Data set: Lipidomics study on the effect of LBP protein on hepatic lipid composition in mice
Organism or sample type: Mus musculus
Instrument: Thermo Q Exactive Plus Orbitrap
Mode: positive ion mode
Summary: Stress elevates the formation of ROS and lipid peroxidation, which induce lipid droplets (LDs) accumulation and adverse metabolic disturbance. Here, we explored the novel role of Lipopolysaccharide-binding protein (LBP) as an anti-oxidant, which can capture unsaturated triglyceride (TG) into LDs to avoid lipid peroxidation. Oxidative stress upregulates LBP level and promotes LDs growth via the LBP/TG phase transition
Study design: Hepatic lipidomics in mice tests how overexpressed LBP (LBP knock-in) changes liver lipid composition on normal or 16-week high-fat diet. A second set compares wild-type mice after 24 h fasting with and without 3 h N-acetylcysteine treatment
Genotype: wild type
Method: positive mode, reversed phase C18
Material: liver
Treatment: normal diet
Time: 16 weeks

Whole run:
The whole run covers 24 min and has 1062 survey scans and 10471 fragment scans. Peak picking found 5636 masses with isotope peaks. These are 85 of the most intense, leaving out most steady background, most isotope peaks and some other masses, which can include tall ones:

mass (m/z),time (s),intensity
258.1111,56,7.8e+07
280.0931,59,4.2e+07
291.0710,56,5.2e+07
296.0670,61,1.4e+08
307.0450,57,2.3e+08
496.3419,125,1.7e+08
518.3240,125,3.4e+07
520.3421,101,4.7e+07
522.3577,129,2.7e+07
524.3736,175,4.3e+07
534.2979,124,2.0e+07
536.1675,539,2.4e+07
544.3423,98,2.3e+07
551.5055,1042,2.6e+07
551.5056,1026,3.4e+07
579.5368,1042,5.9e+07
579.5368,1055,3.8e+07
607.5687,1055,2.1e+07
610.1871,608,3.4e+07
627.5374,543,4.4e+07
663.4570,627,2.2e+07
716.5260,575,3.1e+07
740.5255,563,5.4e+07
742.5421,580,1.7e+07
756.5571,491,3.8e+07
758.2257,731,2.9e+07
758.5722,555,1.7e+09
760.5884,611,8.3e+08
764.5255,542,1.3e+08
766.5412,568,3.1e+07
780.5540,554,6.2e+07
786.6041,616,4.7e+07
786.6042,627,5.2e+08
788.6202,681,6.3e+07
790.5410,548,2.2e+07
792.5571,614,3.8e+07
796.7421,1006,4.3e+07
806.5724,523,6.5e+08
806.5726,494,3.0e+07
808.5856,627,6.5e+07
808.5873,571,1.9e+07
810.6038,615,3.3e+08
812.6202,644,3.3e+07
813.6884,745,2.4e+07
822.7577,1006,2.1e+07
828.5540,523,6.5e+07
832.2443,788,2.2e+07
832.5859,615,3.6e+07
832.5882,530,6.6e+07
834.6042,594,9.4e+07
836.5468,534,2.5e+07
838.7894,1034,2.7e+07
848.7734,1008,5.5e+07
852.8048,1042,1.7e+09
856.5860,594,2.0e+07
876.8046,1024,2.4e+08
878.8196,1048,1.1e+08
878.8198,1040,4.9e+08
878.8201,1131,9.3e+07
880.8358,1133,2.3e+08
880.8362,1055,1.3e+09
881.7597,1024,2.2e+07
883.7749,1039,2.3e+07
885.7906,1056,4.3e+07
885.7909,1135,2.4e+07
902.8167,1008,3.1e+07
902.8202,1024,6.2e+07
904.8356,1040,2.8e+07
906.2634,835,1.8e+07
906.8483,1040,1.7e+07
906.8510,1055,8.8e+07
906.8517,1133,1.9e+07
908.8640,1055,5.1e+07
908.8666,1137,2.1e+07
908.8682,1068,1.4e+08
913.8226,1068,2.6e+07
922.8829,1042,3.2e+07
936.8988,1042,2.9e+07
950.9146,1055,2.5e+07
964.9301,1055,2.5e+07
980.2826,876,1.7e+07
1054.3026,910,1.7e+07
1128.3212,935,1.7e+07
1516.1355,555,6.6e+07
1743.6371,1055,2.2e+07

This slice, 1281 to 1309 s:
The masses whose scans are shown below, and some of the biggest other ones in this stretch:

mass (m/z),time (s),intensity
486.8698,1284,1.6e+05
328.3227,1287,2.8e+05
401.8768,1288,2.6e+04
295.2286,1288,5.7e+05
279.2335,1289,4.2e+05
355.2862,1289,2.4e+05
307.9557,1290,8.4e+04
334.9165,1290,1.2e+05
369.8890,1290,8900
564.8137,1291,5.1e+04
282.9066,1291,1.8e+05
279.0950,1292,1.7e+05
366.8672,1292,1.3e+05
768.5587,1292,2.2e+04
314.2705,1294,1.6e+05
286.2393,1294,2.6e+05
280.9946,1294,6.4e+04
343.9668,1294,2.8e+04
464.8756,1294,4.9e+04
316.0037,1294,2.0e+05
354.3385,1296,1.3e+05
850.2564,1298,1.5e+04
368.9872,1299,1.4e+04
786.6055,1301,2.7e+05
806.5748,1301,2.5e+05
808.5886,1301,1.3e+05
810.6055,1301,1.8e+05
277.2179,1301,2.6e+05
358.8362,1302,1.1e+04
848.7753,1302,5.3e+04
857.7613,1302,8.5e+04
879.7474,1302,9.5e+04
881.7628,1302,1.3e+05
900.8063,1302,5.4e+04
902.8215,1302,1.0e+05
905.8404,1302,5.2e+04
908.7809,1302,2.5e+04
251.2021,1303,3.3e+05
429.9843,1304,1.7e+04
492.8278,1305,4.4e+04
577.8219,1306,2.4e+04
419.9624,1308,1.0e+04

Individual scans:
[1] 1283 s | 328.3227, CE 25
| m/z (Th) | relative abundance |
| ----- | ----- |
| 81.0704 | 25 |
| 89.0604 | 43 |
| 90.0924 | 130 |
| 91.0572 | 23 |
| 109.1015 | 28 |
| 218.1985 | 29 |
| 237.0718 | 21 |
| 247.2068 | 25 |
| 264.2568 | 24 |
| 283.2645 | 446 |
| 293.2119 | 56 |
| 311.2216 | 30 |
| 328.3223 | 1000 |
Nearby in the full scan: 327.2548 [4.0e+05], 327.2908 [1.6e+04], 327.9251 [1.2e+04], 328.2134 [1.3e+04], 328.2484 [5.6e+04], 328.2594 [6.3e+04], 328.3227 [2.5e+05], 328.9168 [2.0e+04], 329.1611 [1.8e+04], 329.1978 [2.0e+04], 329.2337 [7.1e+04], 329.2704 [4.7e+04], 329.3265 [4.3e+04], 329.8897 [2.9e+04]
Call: Ion formula C20H42NO2+; adduct and structure open.

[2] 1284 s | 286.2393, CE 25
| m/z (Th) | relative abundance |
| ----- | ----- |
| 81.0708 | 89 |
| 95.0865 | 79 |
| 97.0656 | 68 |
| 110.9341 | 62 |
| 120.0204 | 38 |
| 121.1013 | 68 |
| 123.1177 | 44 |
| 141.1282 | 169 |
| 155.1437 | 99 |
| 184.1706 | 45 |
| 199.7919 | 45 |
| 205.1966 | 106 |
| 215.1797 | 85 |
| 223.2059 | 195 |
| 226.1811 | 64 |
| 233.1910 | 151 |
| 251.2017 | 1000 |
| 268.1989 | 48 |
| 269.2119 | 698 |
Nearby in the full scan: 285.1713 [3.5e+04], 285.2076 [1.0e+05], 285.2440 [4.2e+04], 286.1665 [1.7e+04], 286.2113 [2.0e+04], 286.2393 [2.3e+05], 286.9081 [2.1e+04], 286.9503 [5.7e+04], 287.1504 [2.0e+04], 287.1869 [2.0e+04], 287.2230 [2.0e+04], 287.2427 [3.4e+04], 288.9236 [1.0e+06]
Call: Ion C16H32NO3+, likely [M+NH4]+ of C16H28O3; structure open.

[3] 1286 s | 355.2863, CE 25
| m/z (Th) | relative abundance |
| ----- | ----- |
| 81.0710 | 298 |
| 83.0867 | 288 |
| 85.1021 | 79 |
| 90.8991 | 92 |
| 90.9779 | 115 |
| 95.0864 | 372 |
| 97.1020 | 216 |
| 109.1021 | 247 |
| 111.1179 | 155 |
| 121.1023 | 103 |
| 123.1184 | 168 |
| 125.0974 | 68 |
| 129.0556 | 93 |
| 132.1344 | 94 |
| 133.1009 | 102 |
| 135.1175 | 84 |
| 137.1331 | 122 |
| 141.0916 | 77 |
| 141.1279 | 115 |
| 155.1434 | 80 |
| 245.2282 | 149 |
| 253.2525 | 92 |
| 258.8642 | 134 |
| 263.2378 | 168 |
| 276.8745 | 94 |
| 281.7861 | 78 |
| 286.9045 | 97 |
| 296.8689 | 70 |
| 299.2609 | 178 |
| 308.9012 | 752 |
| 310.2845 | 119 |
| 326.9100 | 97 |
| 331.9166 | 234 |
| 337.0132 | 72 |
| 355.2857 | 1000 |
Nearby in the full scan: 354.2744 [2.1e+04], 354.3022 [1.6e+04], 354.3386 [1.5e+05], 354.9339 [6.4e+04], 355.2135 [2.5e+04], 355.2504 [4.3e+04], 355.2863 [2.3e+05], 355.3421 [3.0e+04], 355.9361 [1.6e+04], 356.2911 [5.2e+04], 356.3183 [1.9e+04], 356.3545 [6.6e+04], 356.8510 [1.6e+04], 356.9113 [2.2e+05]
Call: Ion formula C21H39O4+; adduct and structure open.
Peaks:
- m/z 81.0710 C6H9+
- m/z 83.0867 C6H11+
- m/z 85.1021 C6H13+
- m/z 95.0864 C7H11+
- m/z 97.1020 C7H13+
- m/z 109.1021 C8H13+
- m/z 111.1179 C8H15+
- m/z 121.1023 C9H13+
- m/z 123.1184 C9H15+
- m/z 125.0974 C8H13O+
- m/z 129.0556 C6H9O3+
- m/z 135.1175 C10H15+
- m/z 137.1331 C10H17+
- m/z 141.0916 C8H13O2+
- m/z 141.1279 C9H17O+
- m/z 155.1434 C10H19O+
- m/z 245.2282 C18H29+
- m/z 299.2609 C18H35O3+ (C3H4O lost)
- m/z 355.2857 C21H39O4+ precursor

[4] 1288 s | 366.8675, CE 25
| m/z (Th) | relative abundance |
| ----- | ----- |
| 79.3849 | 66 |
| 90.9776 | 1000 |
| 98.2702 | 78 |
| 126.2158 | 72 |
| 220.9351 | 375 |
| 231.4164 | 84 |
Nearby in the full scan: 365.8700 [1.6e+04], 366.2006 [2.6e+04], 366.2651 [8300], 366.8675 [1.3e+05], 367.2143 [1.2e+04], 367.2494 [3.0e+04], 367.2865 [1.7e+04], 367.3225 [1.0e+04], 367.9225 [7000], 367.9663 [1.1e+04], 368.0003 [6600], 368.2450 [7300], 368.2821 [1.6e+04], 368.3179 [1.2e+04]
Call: Likely inorganic or metal-containing ion. This scan alone may not settle the call.

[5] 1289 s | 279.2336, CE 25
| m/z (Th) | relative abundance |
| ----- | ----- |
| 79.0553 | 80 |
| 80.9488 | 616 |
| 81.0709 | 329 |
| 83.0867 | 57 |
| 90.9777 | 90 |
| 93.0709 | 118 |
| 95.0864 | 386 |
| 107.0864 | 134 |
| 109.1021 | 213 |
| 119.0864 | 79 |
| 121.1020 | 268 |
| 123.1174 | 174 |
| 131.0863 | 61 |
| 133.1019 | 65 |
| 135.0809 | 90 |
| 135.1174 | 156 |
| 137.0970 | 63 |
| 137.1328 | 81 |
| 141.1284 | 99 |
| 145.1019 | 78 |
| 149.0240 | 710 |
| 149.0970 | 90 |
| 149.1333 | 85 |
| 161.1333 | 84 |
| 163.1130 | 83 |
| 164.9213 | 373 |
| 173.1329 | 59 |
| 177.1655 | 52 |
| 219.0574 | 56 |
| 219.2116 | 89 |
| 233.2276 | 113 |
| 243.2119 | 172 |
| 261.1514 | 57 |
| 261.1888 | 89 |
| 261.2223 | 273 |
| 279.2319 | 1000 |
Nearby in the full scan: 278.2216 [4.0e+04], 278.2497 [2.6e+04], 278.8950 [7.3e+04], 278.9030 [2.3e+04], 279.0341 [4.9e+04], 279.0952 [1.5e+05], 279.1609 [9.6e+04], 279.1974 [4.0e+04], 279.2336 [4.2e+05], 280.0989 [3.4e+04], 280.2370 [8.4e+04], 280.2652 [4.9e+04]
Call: Ion formula C18H31O2+; adduct and structure open. Likely class: Fatty Acyls. The spectrum may be mixed.
Peaks:
- m/z 79.0553 C6H7+
- m/z 81.0709 C6H9+
- m/z 83.0867 C6H11+
- m/z 93.0709 C7H9+
- m/z 95.0864 C7H11+
- m/z 107.0864 C8H11+
- m/z 109.1021 C8H13+
- m/z 119.0864 C9H11+
- m/z 121.1020 C9H13+
- m/z 123.1174 C9H15+
- m/z 131.0863 C10H11+
- m/z 133.1019 C10H13+
- m/z 135.0809 C9H11O+
- m/z 135.1174 C10H15+
- m/z 137.0970 C9H13O+
- m/z 137.1328 C10H17+
- m/z 141.1284 C9H17O+
- m/z 145.1019 C11H13+
- m/z 149.0970 C10H13O+
- m/z 149.1333 C11H17+
- m/z 161.1333 C12H17+
- m/z 163.1130 C11H15O+
- m/z 177.1655 C13H21+
- m/z 219.2116 C16H27+ (C2H4O2 lost)
- m/z 233.2276 C17H29+ (CH2O2 lost)
- m/z 243.2119 C18H27+ (2 H2O lost)
- m/z 279.2319 C18H31O2+ precursor

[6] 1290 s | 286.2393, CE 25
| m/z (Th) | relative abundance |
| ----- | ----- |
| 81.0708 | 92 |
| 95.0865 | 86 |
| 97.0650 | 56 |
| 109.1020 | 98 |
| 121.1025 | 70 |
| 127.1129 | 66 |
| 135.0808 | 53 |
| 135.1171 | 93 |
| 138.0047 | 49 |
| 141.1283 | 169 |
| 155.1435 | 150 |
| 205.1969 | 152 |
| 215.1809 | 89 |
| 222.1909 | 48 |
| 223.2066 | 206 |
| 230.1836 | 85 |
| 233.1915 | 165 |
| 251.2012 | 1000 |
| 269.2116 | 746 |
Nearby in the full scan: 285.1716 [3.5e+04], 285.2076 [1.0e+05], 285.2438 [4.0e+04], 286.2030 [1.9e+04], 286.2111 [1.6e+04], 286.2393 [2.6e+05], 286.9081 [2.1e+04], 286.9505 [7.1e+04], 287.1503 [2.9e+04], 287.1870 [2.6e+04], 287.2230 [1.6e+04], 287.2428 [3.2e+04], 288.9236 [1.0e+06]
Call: Ion C16H32NO3+, likely [M+NH4]+ of C16H28O3; structure open.

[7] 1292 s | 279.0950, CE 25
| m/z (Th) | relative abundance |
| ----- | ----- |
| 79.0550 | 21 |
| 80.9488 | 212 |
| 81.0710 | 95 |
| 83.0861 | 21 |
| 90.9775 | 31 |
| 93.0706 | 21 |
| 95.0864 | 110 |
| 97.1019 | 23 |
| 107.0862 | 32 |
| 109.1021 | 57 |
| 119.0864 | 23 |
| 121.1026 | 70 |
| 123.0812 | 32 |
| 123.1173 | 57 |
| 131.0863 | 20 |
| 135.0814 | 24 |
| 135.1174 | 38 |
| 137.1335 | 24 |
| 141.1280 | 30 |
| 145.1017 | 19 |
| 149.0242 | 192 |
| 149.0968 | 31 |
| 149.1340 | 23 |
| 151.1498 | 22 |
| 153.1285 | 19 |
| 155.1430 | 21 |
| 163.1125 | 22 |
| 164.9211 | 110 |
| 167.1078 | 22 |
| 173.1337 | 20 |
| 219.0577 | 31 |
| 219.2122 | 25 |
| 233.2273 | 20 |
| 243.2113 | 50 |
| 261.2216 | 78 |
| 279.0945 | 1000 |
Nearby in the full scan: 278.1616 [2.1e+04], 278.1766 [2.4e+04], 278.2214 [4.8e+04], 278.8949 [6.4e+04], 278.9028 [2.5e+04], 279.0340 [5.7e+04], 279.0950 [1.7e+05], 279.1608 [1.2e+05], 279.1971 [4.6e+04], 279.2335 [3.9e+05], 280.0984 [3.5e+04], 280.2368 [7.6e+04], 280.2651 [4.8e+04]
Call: Fragments with one fitting formula: 123.0812 C8H11O+, 97.1019 C7H13+, 95.0864 C7H11+, 93.0706 C7H9+, 83.0861 C6H11+, 81.0710 C6H9+, 79.0550 C6H7+. Formula: undetermined. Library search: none. The spectrum may be mixed.

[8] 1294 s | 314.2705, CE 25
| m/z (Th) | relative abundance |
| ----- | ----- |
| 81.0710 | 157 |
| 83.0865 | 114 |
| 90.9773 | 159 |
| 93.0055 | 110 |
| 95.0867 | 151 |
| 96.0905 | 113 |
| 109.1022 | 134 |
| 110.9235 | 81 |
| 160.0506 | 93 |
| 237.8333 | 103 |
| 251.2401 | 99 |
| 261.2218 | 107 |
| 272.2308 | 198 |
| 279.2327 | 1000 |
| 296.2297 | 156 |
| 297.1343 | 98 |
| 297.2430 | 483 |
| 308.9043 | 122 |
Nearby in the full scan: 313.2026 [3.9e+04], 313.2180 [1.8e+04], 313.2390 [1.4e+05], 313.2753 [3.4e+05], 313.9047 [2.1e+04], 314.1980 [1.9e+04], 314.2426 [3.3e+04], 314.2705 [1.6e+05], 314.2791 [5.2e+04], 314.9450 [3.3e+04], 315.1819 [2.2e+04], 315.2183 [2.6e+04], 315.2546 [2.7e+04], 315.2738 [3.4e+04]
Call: Fragments with one fitting formula: 109.1022 C8H13+, 95.0867 C7H11+, 83.0865 C6H11+, 81.0710 C6H9+. Formula: undetermined. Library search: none. The spectrum may be mixed.

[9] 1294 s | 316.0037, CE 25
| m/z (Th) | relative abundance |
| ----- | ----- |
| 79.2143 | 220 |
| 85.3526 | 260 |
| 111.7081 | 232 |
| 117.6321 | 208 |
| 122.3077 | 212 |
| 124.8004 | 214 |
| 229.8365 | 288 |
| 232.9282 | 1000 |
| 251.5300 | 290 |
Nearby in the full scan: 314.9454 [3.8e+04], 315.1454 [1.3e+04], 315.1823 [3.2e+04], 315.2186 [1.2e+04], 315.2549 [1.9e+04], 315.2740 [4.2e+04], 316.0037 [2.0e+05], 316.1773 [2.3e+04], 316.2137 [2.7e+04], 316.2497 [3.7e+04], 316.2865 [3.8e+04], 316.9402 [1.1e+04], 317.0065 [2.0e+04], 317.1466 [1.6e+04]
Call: Likely inorganic or metal-containing ion. This scan alone may not settle the call.

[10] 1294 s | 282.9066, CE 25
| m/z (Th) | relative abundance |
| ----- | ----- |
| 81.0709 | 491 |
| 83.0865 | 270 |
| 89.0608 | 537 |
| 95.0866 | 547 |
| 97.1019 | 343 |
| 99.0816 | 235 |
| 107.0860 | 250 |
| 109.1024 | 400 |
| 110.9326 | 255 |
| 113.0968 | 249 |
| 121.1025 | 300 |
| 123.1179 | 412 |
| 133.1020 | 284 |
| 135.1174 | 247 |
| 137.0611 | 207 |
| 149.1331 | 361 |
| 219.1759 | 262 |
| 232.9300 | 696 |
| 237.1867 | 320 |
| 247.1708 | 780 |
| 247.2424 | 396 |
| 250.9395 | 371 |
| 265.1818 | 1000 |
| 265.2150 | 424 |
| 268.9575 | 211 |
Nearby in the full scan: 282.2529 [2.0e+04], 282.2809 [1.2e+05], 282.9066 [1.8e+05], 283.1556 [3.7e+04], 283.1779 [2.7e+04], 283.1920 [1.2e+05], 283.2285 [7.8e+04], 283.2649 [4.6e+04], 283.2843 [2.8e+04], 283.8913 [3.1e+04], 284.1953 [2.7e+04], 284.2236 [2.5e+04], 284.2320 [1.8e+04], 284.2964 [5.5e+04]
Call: Fragments with one fitting formula: 81.0709 C6H9+. Formula: undetermined. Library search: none. The spectrum may be mixed.

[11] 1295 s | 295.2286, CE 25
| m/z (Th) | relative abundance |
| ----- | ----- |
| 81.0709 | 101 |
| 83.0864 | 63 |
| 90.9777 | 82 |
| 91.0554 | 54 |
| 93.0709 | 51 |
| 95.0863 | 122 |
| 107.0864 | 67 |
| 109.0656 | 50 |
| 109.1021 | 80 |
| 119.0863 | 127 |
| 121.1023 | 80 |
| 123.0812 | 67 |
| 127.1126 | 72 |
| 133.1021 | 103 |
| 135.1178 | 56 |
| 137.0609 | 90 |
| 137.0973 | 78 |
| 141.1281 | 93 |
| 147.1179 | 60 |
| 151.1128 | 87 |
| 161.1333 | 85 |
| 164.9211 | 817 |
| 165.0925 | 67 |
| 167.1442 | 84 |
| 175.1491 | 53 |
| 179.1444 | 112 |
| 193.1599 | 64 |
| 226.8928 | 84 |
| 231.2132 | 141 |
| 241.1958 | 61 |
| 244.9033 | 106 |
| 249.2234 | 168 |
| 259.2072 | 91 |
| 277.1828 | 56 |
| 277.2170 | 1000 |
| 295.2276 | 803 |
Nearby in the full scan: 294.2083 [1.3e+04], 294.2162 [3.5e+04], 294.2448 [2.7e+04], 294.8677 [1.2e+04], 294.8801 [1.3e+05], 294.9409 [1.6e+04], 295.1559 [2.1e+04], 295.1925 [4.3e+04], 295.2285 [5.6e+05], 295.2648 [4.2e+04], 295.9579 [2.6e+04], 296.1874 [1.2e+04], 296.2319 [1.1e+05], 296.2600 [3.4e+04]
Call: Ion C18H31O3+, likely [M+H]+ of C18H30O3; structure open.

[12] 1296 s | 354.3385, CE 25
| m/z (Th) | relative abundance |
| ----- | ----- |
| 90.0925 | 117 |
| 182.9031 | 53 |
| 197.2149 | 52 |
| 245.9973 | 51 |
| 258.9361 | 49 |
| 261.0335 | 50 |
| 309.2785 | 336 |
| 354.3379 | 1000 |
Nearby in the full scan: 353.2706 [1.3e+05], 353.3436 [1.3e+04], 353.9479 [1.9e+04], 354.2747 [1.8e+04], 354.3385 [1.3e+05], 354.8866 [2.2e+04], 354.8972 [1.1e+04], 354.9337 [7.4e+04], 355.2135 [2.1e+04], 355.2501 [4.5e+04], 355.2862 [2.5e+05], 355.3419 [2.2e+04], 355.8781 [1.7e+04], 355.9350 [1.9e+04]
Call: Ion formula C22H44NO2+; adduct and structure open. This scan alone may not settle the call.

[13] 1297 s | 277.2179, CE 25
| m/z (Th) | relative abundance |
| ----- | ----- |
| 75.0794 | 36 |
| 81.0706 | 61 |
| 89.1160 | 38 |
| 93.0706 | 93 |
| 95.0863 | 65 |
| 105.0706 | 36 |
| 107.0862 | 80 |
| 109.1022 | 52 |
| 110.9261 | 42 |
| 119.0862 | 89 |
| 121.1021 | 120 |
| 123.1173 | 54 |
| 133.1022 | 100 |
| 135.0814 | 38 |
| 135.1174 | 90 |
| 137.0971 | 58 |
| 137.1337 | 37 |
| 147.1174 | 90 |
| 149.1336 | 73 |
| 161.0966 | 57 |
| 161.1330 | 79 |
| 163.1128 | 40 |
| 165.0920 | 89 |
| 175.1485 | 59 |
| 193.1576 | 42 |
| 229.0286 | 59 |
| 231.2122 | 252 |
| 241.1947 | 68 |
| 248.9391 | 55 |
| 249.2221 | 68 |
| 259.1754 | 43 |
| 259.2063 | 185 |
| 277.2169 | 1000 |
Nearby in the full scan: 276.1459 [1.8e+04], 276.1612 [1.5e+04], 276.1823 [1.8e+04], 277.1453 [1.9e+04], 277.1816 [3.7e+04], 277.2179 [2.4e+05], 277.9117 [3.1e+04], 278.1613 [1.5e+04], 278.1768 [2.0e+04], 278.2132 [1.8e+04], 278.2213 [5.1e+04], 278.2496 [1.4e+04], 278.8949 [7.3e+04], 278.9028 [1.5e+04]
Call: Precursor loses CH2O2 to 231.2122. Fragments with one fitting formula: 163.1128 C11H15O+, 149.1336 C11H17+, 137.1337 C10H17+, 137.0971 C9H13O+, 135.1174 C10H15+, 135.0814 C9H11O+, 133.1022 C10H13+, 123.1173 C9H15+, 121.1021 C9H13+, 119.0862 C9H11+, 109.1022 C8H13+, 107.0862 C8H11+, 105.0706 C8H9+, 95.0863 C7H11+, 93.0706 C7H9+, 81.0706 C6H9+. Formula: undetermined. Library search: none.

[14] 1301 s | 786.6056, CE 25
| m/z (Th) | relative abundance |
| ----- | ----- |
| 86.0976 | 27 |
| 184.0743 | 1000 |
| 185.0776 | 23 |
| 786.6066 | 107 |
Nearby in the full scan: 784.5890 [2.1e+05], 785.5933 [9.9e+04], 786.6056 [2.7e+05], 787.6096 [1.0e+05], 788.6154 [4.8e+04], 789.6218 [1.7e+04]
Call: [M+H]+ of PC 36:2, C44H84NO8P (rule-based lipid annotation). Sum composition; the individual chains are not resolved.
Peaks:
- m/z 184.0743 C5H15NO4P+
- m/z 786.6066 C44H85NO8P+ precursor

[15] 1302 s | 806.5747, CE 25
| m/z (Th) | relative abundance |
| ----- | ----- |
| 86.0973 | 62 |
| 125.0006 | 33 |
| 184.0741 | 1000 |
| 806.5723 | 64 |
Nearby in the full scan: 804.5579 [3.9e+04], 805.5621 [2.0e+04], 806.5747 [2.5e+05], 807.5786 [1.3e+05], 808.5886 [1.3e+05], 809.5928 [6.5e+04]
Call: Lipid: PC 38:6 (C46H80NO8P, [M+H]+). Sum composition; the individual chains are not resolved.
Peaks:
- m/z 86.0973 C5H12N+
- m/z 184.0741 C5H15NO4P+
- m/z 806.5723 C46H81NO8P+ precursor

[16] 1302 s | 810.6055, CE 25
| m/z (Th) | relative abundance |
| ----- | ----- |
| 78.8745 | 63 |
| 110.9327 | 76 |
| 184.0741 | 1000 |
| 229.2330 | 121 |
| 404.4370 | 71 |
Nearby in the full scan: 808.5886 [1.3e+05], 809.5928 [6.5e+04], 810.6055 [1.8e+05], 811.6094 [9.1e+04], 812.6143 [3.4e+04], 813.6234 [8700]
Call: Lipid: PC 38:4 (C46H84NO8P, [M+H]+).
Peaks:
- m/z 184.0741 C5H15NO4P+

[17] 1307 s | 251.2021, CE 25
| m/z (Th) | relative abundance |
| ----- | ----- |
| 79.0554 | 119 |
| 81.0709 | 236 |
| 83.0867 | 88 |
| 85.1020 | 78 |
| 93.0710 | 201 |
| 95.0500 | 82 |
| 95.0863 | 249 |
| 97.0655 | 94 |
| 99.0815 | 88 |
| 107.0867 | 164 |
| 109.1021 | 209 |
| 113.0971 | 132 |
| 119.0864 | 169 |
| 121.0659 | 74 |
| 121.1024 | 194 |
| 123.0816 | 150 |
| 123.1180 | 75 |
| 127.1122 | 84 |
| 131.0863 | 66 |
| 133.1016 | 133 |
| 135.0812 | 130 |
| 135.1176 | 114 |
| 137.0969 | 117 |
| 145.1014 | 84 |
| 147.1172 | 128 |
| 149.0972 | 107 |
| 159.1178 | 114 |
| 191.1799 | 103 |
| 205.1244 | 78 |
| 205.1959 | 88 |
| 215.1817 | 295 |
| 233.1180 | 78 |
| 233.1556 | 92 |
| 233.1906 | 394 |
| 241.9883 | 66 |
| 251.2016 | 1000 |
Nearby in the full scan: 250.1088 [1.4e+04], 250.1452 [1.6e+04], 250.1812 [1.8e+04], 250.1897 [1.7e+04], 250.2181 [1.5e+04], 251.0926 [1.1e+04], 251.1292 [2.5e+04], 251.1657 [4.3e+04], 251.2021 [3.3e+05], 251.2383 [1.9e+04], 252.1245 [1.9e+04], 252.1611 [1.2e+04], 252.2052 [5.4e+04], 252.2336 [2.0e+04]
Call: Ion formula C16H27O2+; adduct and structure open.
Peaks:
- m/z 79.0554 C6H7+
- m/z 81.0709 C6H9+
- m/z 83.0867 C6H11+
- m/z 85.1020 C6H13+
- m/z 93.0710 C7H9+
- m/z 95.0500 C6H7O+
- m/z 95.0863 C7H11+
- m/z 97.0655 C6H9O+
- m/z 99.0815 C6H11O+
- m/z 107.0867 C8H11+
- m/z 109.1021 C8H13+
- m/z 113.0971 C7H13O+
- m/z 119.0864 C9H11+
- m/z 121.0659 C8H9O+
- m/z 121.1024 C9H13+
- m/z 123.0816 C8H11O+
- m/z 123.1180 C9H15+
- m/z 127.1122 C8H15O+
- m/z 131.0863 C10H11+
- m/z 133.1016 C10H13+
- m/z 135.0812 C9H11O+
- m/z 135.1176 C10H15+
- m/z 137.0969 C9H13O+
- m/z 147.1172 C11H15+
- m/z 149.0972 C10H13O+
- m/z 205.1959 C15H25+ (CH2O2 lost)
- m/z 215.1817 C16H23+ (2 H2O lost)
- m/z 251.2016 C16H27O2+ precursor

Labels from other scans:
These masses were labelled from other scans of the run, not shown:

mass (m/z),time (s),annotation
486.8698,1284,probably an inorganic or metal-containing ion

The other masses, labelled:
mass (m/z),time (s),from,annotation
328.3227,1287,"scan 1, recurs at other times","probably C20H42NO2+ (perhaps background, or a peak's tail)"
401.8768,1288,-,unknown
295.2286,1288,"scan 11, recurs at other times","probably C18H30O3 [M+H]+ (perhaps background, or a peak's tail)"
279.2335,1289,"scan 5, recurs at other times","C18H31O2+ (the spectrum may be mixed) (perhaps background, or a peak's tail)"
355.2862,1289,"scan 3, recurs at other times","C21H39O4+ (perhaps background, or a peak's tail)"
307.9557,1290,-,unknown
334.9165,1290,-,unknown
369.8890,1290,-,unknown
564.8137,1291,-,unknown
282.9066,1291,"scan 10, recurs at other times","unknown (perhaps background, or a peak's tail)"
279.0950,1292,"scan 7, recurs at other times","unknown (perhaps background, or a peak's tail)"
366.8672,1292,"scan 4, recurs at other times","probably an inorganic or metal-containing ion (perhaps background, or a peak's tail)"
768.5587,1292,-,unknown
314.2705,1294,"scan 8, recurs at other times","unknown (perhaps background, or a peak's tail)"
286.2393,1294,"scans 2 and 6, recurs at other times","probably C16H28O3 [M+NH4]+ (perhaps background, or a peak's tail)"
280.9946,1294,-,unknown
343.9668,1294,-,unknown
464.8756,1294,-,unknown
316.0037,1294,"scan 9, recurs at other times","probably an inorganic or metal-containing ion (perhaps background, or a peak's tail)"
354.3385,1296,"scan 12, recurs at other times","probably C22H44NO2+ (perhaps background, or a peak's tail)"
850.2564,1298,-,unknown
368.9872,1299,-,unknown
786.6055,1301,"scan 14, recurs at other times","PC 36:2, C44H84NO8P [M+H]+ (perhaps background, or a peak's tail)"
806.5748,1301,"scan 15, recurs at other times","PC 38:6, C46H80NO8P [M+H]+ (perhaps background, or a peak's tail)"
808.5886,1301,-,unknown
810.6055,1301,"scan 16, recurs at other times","PC 38:4, C46H84NO8P [M+H]+ (perhaps background, or a peak's tail)"
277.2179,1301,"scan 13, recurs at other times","unknown (perhaps background, or a peak's tail)"
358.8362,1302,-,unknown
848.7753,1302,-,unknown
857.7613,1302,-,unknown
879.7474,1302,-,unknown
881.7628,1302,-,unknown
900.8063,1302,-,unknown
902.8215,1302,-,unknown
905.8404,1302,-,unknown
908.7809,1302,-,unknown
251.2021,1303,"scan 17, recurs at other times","C16H27O2+ (perhaps background, or a peak's tail)"
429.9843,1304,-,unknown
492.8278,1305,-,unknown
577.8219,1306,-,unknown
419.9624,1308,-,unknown